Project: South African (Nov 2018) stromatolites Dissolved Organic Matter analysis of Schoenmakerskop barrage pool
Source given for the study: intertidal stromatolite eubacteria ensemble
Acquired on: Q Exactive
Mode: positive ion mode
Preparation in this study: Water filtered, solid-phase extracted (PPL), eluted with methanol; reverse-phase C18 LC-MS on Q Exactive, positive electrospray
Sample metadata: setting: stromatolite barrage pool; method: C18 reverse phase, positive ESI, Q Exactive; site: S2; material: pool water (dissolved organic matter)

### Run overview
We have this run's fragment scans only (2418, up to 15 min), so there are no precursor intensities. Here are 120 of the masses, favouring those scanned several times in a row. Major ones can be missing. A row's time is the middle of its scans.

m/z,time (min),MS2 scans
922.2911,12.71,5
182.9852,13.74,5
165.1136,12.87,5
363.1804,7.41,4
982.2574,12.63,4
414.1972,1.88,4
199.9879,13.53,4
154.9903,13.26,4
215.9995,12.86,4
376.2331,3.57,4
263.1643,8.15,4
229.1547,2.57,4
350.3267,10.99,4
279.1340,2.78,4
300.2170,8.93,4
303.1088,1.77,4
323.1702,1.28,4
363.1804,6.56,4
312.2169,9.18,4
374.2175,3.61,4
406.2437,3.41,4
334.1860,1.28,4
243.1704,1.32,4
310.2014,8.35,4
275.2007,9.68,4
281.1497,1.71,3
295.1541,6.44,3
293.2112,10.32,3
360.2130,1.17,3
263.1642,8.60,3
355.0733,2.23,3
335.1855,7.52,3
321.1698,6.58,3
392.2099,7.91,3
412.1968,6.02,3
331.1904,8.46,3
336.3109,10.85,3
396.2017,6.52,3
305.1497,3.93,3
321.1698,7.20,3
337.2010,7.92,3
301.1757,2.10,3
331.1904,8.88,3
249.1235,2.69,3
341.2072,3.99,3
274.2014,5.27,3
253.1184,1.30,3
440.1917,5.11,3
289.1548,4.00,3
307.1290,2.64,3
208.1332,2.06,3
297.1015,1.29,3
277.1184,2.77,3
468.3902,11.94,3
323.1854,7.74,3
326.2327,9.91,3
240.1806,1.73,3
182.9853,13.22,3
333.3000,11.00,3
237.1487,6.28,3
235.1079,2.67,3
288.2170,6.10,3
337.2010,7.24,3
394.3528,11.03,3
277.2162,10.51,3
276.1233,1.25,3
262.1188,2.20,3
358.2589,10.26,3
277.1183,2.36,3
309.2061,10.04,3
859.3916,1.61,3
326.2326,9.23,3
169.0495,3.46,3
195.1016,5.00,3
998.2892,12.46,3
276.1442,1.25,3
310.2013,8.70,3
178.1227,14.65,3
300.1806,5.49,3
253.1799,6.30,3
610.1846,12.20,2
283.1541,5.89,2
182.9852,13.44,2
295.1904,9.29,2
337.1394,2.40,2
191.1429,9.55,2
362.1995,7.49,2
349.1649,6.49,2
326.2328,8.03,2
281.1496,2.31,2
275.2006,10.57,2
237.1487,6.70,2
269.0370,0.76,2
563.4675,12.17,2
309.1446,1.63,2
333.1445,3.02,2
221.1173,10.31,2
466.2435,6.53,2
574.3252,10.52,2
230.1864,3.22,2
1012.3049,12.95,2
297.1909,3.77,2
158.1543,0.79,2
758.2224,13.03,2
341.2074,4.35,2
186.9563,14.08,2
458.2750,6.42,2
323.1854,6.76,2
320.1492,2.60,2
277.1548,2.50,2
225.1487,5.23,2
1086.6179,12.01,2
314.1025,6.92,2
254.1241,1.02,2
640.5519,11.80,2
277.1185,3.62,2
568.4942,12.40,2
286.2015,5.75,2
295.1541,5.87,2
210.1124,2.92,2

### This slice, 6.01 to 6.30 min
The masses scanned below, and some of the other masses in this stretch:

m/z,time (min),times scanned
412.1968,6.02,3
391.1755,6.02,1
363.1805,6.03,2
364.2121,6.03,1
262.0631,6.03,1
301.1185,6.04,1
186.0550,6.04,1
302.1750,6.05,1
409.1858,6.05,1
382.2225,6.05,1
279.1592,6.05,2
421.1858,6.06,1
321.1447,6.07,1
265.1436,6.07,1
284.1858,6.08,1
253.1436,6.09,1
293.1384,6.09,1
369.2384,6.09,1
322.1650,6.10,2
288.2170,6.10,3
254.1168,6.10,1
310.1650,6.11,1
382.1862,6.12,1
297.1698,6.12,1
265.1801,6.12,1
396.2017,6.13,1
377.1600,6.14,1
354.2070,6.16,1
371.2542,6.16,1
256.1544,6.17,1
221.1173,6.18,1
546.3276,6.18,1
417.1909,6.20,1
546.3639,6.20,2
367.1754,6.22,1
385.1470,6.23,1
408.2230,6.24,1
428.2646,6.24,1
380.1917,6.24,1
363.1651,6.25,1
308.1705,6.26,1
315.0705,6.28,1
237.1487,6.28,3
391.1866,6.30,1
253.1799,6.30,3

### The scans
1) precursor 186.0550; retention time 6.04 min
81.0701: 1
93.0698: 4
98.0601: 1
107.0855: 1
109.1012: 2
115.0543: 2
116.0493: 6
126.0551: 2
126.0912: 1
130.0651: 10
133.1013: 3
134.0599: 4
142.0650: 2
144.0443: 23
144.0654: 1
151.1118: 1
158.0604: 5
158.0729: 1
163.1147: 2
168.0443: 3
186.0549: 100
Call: Ion formula C11H8NO2+; adduct and structure open.

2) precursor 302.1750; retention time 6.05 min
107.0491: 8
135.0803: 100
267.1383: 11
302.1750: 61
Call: Ion formula C18H24NO3+; adduct and structure open. Class: Benzene and substituted derivatives.

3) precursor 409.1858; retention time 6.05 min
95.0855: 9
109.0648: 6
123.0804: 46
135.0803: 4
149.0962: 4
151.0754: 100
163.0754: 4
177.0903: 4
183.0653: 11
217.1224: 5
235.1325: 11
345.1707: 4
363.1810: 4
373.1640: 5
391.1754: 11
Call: Likely formula C21H28O8 ([M+H]+, ion C21H29O8+).

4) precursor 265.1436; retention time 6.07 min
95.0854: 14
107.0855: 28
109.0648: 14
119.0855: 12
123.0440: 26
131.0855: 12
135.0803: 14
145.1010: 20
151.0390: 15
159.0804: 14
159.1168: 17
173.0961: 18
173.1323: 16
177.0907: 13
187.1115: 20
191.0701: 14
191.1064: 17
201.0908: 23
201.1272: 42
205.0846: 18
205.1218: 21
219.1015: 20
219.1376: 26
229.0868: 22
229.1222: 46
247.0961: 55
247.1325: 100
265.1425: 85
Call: Ion formula C15H21O4+; adduct and structure open.

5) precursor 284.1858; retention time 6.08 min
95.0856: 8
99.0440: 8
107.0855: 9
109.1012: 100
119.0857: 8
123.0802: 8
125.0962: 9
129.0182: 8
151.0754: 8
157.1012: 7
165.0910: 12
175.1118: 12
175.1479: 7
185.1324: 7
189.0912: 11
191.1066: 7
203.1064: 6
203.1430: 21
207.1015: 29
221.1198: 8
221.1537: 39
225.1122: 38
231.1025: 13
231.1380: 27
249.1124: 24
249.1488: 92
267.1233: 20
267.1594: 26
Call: Likely formula C15H22O4 ([M+NH4]+, ion C15H26NO4+).

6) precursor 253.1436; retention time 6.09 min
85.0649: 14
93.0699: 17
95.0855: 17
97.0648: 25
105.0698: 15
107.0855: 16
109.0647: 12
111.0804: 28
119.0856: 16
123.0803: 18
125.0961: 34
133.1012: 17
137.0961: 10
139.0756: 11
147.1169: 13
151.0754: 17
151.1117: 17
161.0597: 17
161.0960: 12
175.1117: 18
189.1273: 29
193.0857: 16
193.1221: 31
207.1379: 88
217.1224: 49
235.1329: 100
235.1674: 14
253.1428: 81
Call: Likely formula C14H20O4 ([M+H]+, ion C14H21O4+).

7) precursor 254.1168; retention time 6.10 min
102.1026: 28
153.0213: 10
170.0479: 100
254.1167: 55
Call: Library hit: Proguanil; C11H16ClN5; [M+H]+; CC(C)N=C(N)N=C(N)Nc1ccc(Cl)cc1. Compound class: Organic nitrogen compounds > Organonitrogen compounds.

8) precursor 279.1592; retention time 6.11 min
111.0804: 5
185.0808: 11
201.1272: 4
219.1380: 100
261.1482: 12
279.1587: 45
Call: Ion formula C16H23O4+; adduct and structure open.

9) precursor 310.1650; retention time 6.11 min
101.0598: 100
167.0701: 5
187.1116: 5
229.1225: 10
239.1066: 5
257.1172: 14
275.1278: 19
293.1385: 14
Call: Likely formula C16H20O5 ([M+NH4]+, ion C16H24NO5+).

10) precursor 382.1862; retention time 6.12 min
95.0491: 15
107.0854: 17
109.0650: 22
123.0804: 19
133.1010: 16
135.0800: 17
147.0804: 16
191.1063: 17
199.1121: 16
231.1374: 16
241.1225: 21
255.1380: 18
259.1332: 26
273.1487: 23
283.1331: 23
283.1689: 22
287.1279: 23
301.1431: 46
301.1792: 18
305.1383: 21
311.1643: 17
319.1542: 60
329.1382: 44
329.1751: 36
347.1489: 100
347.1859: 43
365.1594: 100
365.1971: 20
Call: Likely formula C19H24O7 ([M+NH4]+, ion C19H28NO7+).

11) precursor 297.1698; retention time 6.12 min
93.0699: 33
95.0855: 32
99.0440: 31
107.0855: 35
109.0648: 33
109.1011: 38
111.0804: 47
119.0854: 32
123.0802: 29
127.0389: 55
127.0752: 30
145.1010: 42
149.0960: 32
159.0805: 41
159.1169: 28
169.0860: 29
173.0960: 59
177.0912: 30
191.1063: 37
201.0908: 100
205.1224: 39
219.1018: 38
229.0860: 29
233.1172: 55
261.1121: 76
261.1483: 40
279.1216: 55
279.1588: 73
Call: Mass differences fit H2O to 279.1588, 2 H2O to 261.1483. Low-mass fragments fit 145.1010 C11H13+, 127.0389 C6H7O3+, 111.0804 C7H11O+, 109.1011 C8H13+, 107.0855 C8H11+.

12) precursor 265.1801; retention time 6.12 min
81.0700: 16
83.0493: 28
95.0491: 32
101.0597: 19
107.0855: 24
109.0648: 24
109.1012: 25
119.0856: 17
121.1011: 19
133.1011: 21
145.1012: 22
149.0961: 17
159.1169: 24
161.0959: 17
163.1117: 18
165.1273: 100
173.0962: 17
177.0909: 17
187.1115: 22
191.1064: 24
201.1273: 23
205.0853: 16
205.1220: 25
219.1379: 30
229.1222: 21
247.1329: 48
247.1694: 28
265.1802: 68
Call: Ion formula C16H25O3+; adduct and structure open.

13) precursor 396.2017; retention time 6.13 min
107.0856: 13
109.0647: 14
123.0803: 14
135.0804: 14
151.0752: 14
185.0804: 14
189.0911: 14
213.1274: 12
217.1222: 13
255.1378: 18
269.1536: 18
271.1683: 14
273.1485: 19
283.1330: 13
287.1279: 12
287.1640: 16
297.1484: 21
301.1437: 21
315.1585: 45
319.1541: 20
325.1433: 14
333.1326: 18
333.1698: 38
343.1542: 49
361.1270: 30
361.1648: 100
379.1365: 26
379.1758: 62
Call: Likely formula C20H26O7 ([M+NH4]+, ion C20H30NO7+).

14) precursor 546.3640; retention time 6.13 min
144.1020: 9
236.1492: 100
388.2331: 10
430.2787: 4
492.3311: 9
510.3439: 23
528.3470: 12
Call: Likely formula C28H51NO9 ([M+H]+, ion C28H52NO9+).

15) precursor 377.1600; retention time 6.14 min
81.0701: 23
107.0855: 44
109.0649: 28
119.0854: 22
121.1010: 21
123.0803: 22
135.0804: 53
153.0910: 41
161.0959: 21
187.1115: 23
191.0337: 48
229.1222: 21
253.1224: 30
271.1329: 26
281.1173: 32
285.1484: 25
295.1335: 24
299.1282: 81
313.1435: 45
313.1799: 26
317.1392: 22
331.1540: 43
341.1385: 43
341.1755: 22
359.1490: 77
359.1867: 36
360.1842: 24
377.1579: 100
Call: Ion formula C20H25O7+; adduct and structure open.

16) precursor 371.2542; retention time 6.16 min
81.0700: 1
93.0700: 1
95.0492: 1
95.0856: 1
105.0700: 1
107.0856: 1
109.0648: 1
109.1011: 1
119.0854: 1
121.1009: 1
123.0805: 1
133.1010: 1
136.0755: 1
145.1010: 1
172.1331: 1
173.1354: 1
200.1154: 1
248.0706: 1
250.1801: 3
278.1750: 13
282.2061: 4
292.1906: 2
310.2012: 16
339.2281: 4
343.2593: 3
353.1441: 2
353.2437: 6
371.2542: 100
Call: Ion formula C19H35N2O5+; adduct and structure open.

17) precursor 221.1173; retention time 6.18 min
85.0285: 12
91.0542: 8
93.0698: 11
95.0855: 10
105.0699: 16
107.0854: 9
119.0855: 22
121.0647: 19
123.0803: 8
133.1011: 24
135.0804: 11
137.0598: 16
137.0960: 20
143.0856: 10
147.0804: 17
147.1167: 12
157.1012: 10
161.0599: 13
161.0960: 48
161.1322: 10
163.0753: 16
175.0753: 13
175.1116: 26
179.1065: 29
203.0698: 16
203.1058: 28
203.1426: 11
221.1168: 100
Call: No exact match. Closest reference: Eremofortin B, CC(C)=C1CC2(C)C(=CC1=O)C1OC1C(O)C2C ([M+H]+ 249.1485), shifted by -28.0313 (-C2H4). So [M+H]+ of C13H16O3. The formula is firmer than the structure.

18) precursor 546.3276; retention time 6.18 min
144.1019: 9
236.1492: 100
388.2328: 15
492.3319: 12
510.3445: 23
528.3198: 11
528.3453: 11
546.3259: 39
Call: Best ion formula, uncertain: C27H48NO10+.

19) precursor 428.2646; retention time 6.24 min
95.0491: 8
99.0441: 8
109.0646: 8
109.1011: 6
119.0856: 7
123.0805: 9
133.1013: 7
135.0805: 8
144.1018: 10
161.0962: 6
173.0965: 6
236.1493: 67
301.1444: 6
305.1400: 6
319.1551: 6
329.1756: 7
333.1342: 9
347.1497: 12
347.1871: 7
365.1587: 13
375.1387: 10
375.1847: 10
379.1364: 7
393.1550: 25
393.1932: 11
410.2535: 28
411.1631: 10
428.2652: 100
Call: Ion formula C22H38NO7+; adduct and structure open.

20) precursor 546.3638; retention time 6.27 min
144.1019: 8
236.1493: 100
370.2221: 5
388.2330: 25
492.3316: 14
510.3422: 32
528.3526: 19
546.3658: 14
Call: Likely formula C28H51NO9 ([M+H]+, ion C28H52NO9+).

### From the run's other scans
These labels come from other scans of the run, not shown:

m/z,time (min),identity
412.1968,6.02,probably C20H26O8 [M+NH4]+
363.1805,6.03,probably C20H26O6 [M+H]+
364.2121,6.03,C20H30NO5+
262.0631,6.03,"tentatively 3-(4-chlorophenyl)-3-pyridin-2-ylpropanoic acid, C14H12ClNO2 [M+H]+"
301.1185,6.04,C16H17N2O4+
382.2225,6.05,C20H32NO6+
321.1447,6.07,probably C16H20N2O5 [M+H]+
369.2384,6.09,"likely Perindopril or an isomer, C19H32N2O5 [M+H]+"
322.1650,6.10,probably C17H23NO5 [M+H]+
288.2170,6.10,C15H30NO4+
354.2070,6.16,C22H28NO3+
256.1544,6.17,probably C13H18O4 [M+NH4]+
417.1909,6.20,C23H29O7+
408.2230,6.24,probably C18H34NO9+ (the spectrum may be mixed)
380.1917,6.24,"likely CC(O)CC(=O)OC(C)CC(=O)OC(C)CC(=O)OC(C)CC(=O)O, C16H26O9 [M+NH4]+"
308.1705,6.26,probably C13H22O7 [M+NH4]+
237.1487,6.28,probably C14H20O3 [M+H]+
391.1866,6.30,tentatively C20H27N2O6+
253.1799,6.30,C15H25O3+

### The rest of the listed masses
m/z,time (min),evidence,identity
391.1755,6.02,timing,probably [M+H-H2O]+ of the molecule that gives 409.1858 (C21H28O8)
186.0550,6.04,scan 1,C11H8NO2+
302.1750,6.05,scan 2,C18H24NO3+
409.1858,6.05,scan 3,probably C21H28O8 [M+H]+
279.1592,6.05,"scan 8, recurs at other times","C16H23O4+ (perhaps background, or a peak's tail)"
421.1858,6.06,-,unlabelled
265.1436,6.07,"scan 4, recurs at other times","C15H21O4+ (perhaps background, or a peak's tail)"
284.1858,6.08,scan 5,probably C15H22O4 [M+NH4]+
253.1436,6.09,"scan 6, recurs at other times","probably C14H20O4 [M+H]+ (perhaps background, or a peak's tail)"
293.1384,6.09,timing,probably [M+H]+ of the molecule that gives 310.1650 (C16H20O5)
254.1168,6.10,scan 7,"putatively Proguanil, C11H16ClN5 [M+H]+"
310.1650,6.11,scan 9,probably C16H20O5 [M+NH4]+
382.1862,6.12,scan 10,probably C19H24O7 [M+NH4]+
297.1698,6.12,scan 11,unlabelled
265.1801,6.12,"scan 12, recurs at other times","C16H25O3+ (perhaps background, or a peak's tail)"
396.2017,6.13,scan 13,probably C20H26O7 [M+NH4]+
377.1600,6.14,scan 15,C20H25O7+
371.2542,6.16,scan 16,C19H35N2O5+
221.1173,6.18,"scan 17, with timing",probably [M+H-H2O]+ of the molecule that gives 256.1544 (C13H18O4)
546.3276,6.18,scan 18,tentatively C27H48NO10+
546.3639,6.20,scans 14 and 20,probably C28H51NO9 [M+H]+
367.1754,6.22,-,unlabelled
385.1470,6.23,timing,probably [M+Na]+ of the molecule that gives 380.1917 (C16H26O9)
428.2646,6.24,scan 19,C22H38NO7+
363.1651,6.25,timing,probably [M+H]+ of the molecule that gives 380.1917 (C16H26O9)
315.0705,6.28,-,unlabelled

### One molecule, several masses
- At 6.05 min, 2 masses probably come from one molecule, C21H28O8: 409.1858 [M+H]+ and 391.1755 [M+H-H2O]+.
- At 6.11 min, 2 masses probably come from one molecule, C16H20O5: 310.1650 [M+NH4]+ and 293.1384 [M+H]+.
- At 6.17 min, 2 masses probably come from one molecule, C13H18O4: 256.1544 [M+NH4]+ and 221.1173 [M+H-H2O]+.
- At 6.24 min, 3 masses probably come from one molecule, likely CC(O)CC(=O)OC(C)CC(=O)OC(C)CC(=O)OC(C)CC(=O)O (C16H26O9): 380.1917 [M+NH4]+, 363.1651 [M+H]+ and 385.1470 [M+Na]+.